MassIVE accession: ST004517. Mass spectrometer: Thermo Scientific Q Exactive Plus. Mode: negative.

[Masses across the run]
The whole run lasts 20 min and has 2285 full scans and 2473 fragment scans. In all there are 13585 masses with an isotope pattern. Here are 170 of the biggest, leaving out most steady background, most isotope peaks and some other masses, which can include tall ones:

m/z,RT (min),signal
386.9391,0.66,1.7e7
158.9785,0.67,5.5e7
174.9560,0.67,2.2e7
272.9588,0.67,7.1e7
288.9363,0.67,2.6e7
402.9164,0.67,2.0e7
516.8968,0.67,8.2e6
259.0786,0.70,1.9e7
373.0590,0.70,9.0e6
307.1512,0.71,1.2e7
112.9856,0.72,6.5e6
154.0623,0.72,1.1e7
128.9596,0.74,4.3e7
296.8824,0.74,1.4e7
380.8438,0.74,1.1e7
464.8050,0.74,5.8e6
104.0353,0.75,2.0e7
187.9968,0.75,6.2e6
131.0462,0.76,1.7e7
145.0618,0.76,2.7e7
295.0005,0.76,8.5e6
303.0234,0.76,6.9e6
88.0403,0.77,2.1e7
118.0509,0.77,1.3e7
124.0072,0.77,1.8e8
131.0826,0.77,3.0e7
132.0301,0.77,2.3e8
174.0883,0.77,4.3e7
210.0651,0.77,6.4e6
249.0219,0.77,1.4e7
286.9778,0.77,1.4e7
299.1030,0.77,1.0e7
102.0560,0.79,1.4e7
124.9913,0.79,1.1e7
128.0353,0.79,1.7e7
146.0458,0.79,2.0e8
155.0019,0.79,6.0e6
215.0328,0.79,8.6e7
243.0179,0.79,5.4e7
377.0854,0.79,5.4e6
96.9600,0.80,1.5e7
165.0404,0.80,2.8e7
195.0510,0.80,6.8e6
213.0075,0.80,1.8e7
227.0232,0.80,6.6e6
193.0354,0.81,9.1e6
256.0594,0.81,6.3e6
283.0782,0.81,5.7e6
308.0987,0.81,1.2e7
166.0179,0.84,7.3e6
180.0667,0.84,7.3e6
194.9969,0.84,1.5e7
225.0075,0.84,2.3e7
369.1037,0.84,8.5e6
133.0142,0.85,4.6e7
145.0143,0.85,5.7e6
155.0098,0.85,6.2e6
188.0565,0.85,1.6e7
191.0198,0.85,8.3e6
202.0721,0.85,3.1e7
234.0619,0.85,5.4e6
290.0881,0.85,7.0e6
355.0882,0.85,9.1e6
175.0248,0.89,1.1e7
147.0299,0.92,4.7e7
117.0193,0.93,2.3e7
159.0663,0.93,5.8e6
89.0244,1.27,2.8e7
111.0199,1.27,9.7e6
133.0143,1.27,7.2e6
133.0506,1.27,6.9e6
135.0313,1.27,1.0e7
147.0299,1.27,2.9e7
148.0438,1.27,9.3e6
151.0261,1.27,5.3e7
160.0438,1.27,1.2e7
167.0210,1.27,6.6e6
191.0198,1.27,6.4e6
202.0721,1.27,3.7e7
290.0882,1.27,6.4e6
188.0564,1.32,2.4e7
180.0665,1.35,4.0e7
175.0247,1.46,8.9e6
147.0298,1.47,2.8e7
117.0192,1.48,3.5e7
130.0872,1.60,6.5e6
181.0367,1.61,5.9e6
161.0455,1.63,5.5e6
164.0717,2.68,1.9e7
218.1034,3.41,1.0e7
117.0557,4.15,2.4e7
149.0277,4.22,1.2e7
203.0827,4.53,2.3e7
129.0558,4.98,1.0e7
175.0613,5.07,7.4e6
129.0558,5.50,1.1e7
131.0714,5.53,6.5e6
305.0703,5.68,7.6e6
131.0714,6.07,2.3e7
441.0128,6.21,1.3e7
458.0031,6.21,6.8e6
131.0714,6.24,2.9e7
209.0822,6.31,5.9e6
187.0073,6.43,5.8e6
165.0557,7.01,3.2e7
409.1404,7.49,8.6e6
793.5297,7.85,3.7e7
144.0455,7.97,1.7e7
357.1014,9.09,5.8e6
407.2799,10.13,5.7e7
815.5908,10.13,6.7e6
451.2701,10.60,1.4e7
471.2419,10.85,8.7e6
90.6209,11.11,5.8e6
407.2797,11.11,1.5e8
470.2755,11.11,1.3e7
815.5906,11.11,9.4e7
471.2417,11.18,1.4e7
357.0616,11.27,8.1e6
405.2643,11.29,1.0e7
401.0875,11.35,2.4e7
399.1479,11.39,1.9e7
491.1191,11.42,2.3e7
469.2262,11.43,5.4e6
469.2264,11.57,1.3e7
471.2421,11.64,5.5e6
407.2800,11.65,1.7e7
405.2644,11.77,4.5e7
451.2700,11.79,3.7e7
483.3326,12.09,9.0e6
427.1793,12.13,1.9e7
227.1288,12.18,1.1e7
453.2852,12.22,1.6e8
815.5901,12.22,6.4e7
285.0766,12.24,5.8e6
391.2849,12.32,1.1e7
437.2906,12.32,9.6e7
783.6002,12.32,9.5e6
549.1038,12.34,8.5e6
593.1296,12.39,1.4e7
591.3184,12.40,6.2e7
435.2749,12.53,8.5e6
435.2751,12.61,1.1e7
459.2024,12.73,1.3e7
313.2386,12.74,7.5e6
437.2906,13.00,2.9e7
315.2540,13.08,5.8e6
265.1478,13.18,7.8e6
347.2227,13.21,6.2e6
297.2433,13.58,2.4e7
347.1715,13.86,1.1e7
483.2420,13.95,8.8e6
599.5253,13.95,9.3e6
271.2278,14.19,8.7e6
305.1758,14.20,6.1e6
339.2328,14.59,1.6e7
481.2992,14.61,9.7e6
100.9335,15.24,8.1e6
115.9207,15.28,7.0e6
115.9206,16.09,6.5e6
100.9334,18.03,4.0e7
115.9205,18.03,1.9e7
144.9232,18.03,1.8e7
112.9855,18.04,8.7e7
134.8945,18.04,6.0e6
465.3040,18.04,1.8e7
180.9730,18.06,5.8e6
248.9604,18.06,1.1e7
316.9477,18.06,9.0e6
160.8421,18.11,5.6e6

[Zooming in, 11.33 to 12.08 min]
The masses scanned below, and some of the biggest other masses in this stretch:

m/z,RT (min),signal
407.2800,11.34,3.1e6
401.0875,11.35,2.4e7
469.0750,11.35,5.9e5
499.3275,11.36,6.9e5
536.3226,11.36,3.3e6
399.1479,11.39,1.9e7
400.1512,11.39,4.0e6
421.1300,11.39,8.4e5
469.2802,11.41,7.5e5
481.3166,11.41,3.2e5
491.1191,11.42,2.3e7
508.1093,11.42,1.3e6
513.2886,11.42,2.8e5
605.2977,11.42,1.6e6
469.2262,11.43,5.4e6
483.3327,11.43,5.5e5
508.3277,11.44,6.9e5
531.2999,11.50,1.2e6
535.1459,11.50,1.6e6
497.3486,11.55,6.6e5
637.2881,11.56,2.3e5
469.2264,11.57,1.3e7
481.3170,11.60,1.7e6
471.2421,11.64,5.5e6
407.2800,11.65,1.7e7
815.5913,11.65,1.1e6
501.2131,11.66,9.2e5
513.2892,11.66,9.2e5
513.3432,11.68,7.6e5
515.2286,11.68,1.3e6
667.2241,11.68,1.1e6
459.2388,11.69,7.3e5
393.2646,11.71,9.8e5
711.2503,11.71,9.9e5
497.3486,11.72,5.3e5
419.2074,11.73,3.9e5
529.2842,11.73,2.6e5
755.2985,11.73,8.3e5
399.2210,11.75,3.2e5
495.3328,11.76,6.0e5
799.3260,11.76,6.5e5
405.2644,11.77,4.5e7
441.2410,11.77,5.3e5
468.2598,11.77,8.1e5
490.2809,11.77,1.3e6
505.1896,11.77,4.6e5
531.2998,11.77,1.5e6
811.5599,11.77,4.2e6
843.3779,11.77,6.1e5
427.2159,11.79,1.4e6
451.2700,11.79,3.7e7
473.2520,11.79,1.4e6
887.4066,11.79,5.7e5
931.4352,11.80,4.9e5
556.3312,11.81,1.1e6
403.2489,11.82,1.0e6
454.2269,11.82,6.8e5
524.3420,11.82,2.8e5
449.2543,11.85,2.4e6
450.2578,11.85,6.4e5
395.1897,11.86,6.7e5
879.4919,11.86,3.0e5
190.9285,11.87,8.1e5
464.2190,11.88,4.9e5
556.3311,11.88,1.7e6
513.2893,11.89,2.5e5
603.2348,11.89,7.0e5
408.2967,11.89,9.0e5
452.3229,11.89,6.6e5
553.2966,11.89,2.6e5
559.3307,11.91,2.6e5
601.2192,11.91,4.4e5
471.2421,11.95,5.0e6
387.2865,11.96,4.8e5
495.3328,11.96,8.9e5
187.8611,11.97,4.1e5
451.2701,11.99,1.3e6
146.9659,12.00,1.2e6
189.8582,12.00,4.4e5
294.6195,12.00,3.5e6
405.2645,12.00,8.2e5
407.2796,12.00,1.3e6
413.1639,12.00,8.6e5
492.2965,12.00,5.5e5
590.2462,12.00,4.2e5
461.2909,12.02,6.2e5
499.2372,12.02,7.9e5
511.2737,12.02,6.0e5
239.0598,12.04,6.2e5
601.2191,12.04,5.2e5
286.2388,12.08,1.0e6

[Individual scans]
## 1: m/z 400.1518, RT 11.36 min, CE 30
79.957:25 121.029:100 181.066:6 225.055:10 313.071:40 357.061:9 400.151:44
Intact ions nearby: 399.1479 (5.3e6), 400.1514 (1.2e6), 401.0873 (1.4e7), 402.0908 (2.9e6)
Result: Ion C19H27O7S-, likely [M-H]- of C19H28O7S; structure open. Confidence 0.92. Likely class: Benzopyrans. The selected precursor is its M+1 isotope peak.

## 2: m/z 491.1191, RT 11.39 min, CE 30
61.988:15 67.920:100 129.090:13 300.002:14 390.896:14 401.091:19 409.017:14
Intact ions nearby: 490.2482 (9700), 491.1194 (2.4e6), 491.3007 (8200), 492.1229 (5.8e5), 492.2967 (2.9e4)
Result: The ion is C23H23O12-. A better scan would help confirm this. Some main peaks are unassigned, so the spectrum may be mixed.

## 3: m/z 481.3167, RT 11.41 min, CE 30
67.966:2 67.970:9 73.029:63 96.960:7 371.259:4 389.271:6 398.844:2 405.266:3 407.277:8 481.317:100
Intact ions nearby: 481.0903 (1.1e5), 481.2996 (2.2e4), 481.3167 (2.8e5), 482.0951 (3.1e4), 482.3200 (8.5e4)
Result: Ion formula probably C27H45O7-. A better scan would help confirm this. Confidence 0.74.

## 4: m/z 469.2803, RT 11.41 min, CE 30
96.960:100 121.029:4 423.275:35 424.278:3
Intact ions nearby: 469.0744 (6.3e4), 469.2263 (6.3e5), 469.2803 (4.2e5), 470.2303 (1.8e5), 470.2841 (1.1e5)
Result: Ion formula probably C25H41O8-. The spectrum may be mixed.

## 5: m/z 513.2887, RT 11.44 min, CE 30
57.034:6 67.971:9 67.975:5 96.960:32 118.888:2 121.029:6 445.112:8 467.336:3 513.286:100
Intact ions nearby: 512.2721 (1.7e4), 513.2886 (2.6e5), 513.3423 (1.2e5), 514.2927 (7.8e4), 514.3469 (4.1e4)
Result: Ion C27H45O7S-, likely [M-H]- of C27H46O7S; structure open. Confidence 0.90. Likely class: Steroids and steroid derivatives. A better scan would help confirm this.
Structure candidates for C27H46O7S [M-H]-, most likely first: eurysterol A sulfonic acid, CC(C)CCCC(C)C1CCC2C1(C)CCC1C23CC(O)C2(O)CC(OS(=O)(=O)O)CCC12CO3 0.15; CC(C)CCCC(C)C1CCC2C3=CC(OS(=O)(=O)O)C4(O)CC(O)CCC4(C)C3(O)CCC21C 0.09; CC(C)CC(O)CC(C)C1CCC2C3CC4OC45C(O)C(OS(=O)(=O)O)CCC5(C)C3CCC12C 0.04; CC(CC=CC(C)C1CCC2C1(C)CCC1C3(C)CCC(O)CC3CC(O)C12O)COS(=O)(=O)O 0.03; none of these 0.69

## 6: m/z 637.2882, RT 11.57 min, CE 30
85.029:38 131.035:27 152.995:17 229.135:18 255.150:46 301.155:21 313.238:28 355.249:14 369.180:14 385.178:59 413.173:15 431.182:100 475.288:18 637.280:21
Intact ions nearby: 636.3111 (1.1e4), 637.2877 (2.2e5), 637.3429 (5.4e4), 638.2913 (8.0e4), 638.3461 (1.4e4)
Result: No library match. Formula: undetermined.

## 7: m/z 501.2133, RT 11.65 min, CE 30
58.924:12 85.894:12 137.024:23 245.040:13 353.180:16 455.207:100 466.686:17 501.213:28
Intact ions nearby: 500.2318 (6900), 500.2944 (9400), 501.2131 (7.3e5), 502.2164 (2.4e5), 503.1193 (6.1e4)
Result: Assigned ions: 455.207 C26H31O7-, 137.024 C7H5O3-. Ion formula probably C27H33O9-. Confidence 0.82.

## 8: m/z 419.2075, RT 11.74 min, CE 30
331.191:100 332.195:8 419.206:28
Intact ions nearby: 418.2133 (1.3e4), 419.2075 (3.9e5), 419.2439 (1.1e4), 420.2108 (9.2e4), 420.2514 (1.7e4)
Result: Ion formula probably C23H31O7-. Confidence 0.89.

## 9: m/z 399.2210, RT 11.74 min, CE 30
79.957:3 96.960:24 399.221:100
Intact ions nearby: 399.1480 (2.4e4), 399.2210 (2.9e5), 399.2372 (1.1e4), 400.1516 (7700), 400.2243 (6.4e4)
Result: Ion C21H35O5S-, likely [M-H]- of C21H36O5S; structure open. Confidence 0.81.
Structure candidates for C21H36O5S [M-H]-, most likely first: CC(O)C1CCC2C3CCC4CC(OS(=O)(=O)O)CCC4(C)C3CCC12C 0.37; CC12CCCCC1CCC1C2CCC2(C)C(CC(O)OS(=O)(=O)O)CCC12 0.14; CC(OS(=O)(=O)O)C1CCC2C3CCC4CC(O)CCC4(C)C3CCC12C 0.06; none of these 0.43

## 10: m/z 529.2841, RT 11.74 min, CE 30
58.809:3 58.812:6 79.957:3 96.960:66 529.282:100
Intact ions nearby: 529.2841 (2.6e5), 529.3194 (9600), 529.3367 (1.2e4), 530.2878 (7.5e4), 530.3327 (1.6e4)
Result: Ion formula probably C27H45O8S-. This ion alone may not settle the call. Confidence 0.57.

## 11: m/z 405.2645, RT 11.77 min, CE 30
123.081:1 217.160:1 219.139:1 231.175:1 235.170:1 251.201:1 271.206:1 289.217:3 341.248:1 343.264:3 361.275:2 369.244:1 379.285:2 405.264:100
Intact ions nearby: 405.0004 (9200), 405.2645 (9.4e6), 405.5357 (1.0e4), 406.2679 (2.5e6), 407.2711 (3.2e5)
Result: Peaks explained: 361.275 C23H37O3-, 343.264 C23H35O2-, 289.217 C19H29O2-. C24H38O5, [M-H]-: 7-Ketodeoxycholic acid or an isomer (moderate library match). CC(CCC(=O)O)C1CCC2C3C(=O)CC4CC(O)CCC4(C)C3CC(O)C12C. Compound class: Steroids and steroid derivatives.

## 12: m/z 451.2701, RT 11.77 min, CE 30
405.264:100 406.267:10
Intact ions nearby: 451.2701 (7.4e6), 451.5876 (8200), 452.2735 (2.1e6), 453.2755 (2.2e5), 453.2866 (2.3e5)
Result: Comes out with scan 11, and together they fit one molecule, C24H38O5, as [M-H]- there and [M+HCOO]- here. That would make the ion C25H39O7-.

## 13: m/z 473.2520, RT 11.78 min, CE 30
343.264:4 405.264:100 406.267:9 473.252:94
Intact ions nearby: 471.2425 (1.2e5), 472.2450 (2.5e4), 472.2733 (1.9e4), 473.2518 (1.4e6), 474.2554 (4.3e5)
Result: Elutes with scan 11, and the two masses fit one molecule, C24H38O5, as [M-H]- there and [M-H+HCOONa]- here. The ion is then C25H38NaO7-.

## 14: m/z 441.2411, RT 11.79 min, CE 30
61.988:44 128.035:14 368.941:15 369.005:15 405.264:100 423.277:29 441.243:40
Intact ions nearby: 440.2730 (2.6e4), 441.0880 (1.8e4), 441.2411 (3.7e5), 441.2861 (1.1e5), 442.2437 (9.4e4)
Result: Appears at about the same time as scan 11, and together they fit one molecule, C24H38O5, as [M-H]- there and [M+Cl]- here. That would make the ion C24H38ClO5-.

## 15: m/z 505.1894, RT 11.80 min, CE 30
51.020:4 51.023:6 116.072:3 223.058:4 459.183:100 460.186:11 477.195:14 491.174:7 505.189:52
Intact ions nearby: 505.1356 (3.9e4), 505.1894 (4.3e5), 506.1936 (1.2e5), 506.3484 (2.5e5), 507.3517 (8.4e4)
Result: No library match. Ranked ion formulas (unconfirmed): C27H26FN4O5- 0.16. Losses from the precursor: CO to 477.195, CH2O2 to 459.183.

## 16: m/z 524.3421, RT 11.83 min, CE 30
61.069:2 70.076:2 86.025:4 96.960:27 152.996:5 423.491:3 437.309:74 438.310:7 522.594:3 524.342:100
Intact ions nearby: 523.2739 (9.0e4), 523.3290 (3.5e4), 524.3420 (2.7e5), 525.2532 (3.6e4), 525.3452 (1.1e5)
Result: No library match. Ranked ion formulas (unconfirmed): C29H50NO5S- 0.68. Top candidate: [M-H]- of C29H51NO5S. Under C29H50NO5S-: assigned ions: 437.309 C26H45O3S-, 96.960 HO4S-, 86.025 C3H4NO2-.

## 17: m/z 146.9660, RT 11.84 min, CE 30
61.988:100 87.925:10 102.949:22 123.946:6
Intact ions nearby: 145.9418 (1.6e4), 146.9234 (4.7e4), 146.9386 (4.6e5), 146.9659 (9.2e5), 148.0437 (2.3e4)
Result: Reads as inorganic or metal-containing ion. A better scan would help confirm this. Confidence 0.78.

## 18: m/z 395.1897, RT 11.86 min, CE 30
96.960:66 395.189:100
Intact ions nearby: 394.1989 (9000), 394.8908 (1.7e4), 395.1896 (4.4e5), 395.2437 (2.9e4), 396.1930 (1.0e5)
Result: [M-H]- of C21H32O5S, probably pregnenolone sulfate, CC(=O)C1CCC2C3CC=C4CC(OS(=O)(=O)O)CCC4(C)C3CCC12C. Confidence 0.75.
Structure candidates for C21H32O5S [M-H]-, most likely first: pregnenolone sulfate, CC(=O)C1CCC2C3CC=C4CC(OS(=O)(=O)O)CCC4(C)C3CCC12C 0.75; none of these 0.25

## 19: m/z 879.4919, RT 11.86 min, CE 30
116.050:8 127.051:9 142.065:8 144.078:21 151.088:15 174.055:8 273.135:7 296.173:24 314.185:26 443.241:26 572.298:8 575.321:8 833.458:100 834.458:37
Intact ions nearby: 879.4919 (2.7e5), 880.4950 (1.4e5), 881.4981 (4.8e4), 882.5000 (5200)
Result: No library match. Formula: undetermined.

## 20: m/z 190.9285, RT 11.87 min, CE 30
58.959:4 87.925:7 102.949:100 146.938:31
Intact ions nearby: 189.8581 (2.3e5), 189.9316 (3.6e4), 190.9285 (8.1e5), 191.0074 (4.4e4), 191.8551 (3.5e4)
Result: Reads as inorganic or metal-containing ion. Confidence 0.80.

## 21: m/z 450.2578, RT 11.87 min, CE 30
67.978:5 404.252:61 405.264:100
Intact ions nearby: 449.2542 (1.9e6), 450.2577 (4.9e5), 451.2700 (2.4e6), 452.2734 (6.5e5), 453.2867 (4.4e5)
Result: The ion is C25H37O7-. Confidence 0.93. Likely class: Steroids and steroid derivatives. The selected precursor is its M+1 isotope peak.

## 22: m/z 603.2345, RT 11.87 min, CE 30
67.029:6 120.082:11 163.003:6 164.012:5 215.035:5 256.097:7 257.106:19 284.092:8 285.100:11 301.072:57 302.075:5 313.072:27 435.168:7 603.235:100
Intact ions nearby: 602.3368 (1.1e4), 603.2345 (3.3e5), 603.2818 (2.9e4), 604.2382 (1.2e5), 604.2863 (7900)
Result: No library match. Ranked ion formulas (unconfirmed): C33H35N2O9- 0.34.

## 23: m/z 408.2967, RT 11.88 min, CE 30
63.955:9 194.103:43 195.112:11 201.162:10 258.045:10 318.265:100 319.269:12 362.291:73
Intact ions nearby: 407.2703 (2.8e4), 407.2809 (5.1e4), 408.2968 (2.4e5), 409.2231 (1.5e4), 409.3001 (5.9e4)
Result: Ion formula probably C20H42NO7-. A better scan would help confirm this. Confidence 0.72.

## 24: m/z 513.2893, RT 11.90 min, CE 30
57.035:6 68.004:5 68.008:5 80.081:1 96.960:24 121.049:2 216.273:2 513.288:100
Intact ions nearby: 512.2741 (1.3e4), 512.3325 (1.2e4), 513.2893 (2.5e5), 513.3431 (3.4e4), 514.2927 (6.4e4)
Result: Ion C27H45O7S-, likely [M-H]- of C27H46O7S; structure open. A better scan would help confirm this. Confidence 0.90.
Structure candidates for C27H46O7S [M-H]-, most likely first: eurysterol A sulfonic acid, CC(C)CCCC(C)C1CCC2C1(C)CCC1C23CC(O)C2(O)CC(OS(=O)(=O)O)CCC12CO3 0.15; CC(C)CCCC(C)C1CCC2C3=CC(OS(=O)(=O)O)C4(O)CC(O)CCC4(C)C3(O)CCC21C 0.09; CC(C)CC(O)CC(C)C1CCC2C3CC4OC45C(O)C(OS(=O)(=O)O)CCC5(C)C3CCC12C 0.04; CC(CC=CC(C)C1CCC2C1(C)CCC1C3(C)CCC(O)CC3CC(O)C12O)COS(=O)(=O)O 0.03; none of these 0.69

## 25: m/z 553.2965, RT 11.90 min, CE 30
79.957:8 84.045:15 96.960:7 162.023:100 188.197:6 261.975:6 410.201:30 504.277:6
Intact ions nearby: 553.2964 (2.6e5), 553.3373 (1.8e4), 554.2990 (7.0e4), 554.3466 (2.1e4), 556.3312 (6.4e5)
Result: Ion formula probably C30H46ClO7-. This ion alone may not settle the call.

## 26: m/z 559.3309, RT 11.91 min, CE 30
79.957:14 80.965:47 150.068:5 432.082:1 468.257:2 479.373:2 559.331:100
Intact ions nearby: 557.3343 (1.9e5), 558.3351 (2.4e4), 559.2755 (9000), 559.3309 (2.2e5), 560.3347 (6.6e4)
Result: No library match. Ranked ion formulas (unconfirmed): C29H51O8S- 0.87.

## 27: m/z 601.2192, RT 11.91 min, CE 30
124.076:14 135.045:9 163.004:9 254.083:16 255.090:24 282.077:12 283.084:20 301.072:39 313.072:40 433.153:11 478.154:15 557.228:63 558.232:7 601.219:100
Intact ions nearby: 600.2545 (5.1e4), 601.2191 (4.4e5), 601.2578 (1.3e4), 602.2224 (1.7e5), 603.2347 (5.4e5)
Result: Peaks explained: 557.228 C32H33N2O7-, 313.072 C17H13O6-, 301.072 C16H13O6-, 282.077 C16H12NO4-, 254.083 C15H12NO3-, 124.076 C7H10NO-. Ion formula probably C33H33N2O9-. Confidence 0.52.

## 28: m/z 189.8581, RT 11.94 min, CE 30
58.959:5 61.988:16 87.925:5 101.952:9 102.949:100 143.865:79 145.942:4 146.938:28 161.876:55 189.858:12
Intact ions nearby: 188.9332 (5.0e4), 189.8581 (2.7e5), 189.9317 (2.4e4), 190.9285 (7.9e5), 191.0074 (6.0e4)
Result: Reads as inorganic or metal-containing ion. Confidence 0.80.

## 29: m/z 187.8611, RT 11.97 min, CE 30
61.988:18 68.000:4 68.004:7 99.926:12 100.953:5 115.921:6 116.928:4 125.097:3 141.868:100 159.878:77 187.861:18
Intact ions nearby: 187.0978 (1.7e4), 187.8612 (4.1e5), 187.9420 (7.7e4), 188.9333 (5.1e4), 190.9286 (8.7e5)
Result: Reads as inorganic or metal-containing ion. Confidence 0.80.

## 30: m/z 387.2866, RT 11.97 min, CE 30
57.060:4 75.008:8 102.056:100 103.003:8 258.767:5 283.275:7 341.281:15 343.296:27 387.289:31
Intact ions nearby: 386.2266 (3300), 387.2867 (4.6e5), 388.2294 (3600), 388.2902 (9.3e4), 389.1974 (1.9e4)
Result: Peaks explained: 343.296 C19H39N2O3-, 341.281 C19H37N2O3-, 102.056 C4H8NO2-. Ion formula probably C20H39N2O5-. Confidence 0.66.

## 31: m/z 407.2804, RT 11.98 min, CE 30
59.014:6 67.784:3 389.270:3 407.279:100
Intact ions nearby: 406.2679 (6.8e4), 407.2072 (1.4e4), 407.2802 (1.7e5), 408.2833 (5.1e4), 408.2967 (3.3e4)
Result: Assigned ions: 389.270 C24H37O4-, 59.014 C2H3O2-. The ion is C24H39O5-. Confidence 0.99.

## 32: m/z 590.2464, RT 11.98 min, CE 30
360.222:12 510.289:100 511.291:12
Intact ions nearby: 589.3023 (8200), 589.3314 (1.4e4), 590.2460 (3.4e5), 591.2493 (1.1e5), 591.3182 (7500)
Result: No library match. Ranked ion formulas (unconfirmed): C27H44NO9S2- 0.08. Losses from the precursor: SO3 to 510.289.

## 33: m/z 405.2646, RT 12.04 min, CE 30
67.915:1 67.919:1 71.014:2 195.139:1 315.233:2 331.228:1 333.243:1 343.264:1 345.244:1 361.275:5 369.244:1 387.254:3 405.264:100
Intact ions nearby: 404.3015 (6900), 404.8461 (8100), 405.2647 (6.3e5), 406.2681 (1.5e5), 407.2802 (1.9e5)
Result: Peaks explained: 387.254 C24H35O4-, 361.275 C23H37O3-. The ion is C24H37O5-. Confidence 1.00.

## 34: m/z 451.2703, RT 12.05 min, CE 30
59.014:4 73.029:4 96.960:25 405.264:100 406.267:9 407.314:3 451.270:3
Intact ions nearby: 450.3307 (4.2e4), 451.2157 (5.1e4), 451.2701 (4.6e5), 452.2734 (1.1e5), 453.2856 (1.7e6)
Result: Peaks explained: 405.264 C24H37O5-, 73.029 C3H5O2-. The ion is C25H39O7-. Confidence 0.98. Likely class: Steroids and steroid derivatives.

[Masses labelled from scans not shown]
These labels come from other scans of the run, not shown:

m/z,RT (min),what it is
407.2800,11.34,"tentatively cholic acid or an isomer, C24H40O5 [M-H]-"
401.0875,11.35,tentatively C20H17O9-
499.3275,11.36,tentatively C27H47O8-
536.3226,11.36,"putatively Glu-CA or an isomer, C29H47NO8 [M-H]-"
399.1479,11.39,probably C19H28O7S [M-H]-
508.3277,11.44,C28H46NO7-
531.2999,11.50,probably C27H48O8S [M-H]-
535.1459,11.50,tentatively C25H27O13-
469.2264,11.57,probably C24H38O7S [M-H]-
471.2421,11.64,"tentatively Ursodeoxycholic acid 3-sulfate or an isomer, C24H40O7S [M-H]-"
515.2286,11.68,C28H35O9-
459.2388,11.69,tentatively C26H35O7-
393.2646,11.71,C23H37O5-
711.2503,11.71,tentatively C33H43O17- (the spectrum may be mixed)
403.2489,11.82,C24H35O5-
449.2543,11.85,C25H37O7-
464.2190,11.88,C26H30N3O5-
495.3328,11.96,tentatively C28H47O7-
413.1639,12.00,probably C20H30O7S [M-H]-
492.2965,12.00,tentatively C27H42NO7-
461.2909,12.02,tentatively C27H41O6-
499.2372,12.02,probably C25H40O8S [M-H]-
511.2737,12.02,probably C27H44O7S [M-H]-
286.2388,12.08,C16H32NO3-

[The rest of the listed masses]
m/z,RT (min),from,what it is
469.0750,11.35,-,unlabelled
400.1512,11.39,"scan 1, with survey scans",probably an isotope peak of 399.1479
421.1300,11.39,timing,probably [M+Na-2H]- of the molecule that gives 399.1479 (C19H28O7S)
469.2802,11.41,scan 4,tentatively C25H41O8- (the spectrum may be mixed)
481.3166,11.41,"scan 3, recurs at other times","tentatively C27H45O7- (perhaps background, or a peak's tail)"
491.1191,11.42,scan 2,probably C23H23O12- (the spectrum may be mixed)
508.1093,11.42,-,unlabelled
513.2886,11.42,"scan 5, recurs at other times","probably C27H46O7S [M-H]- (perhaps background, or a peak's tail)"
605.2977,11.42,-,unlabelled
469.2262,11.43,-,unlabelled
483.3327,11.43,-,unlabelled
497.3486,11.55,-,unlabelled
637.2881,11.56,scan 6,unlabelled
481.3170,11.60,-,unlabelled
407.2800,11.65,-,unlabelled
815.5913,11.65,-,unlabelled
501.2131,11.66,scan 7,tentatively C27H33O9-
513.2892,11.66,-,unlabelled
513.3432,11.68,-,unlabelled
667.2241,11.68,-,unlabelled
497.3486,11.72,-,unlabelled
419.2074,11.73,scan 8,tentatively C23H31O7-
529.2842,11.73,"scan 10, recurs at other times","tentatively C27H45O8S- (perhaps background, or a peak's tail)"
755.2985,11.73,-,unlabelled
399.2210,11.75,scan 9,probably C21H36O5S [M-H]-
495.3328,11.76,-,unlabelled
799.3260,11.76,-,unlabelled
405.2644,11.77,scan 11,"tentatively 7-Ketodeoxycholic acid or an isomer, C24H38O5 [M-H]-"
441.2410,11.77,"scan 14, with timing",probably [M+Cl]- of the molecule that gives 405.2644 (tentatively 7-Ketodeoxycholic acid or an isomer)
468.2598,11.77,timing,probably [M+NO3]- of the molecule that gives 405.2644 (tentatively 7-Ketodeoxycholic acid or an isomer)
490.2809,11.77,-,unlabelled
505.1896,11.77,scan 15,unlabelled
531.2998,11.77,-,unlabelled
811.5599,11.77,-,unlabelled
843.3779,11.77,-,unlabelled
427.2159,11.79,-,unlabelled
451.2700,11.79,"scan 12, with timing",probably [M+HCOO]- of the molecule that gives 405.2644 (tentatively 7-Ketodeoxycholic acid or an isomer)
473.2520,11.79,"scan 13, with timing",probably [M-H+HCOONa]- of the molecule that gives 405.2644 (tentatively 7-Ketodeoxycholic acid or an isomer)
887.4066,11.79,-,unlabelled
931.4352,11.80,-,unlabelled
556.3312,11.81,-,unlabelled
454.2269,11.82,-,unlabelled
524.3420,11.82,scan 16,unlabelled
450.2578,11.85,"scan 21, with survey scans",probably an isotope peak of 449.2543
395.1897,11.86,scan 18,"likely pregnenolone sulfate, C21H32O5S [M-H]-"
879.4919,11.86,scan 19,unlabelled
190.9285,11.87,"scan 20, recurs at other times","probably an inorganic or metal-containing ion (perhaps background, or a peak's tail)"
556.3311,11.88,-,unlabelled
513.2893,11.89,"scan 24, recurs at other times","probably C27H46O7S [M-H]- (perhaps background, or a peak's tail)"
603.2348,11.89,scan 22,unlabelled
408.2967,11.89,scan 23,tentatively C20H42NO7-
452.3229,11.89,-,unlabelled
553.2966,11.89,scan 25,tentatively C30H46ClO7-
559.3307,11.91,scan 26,unlabelled
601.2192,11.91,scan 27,tentatively C33H33N2O9-
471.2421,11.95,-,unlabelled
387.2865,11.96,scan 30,tentatively C20H39N2O5-
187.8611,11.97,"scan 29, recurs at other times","probably an inorganic or metal-containing ion (perhaps background, or a peak's tail)"
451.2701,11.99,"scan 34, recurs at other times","C25H39O7- (perhaps background, or a peak's tail)"
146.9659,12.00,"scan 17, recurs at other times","probably an inorganic or metal-containing ion (perhaps background, or a peak's tail)"
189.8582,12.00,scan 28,probably an inorganic or metal-containing ion
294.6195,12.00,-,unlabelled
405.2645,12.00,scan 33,C24H37O5-
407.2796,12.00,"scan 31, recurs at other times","C24H39O5- (perhaps background, or a peak's tail)"
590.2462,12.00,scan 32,unlabelled
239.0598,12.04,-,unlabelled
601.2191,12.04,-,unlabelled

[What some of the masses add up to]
- At 11.39 min, 2 masses probably come from one molecule, C19H28O7S: 399.1479 [M-H]- and 421.1300 [M+Na-2H]-.
- At 11.77 min, 5 masses probably come from one molecule, tentatively 7-Ketodeoxycholic acid or an isomer (C24H38O5): 405.2644 [M-H]-, 451.2700 [M+HCOO]-, 441.2410 [M+Cl]-, 468.2598 [M+NO3]- and 473.2520 [M-H+HCOONa]-.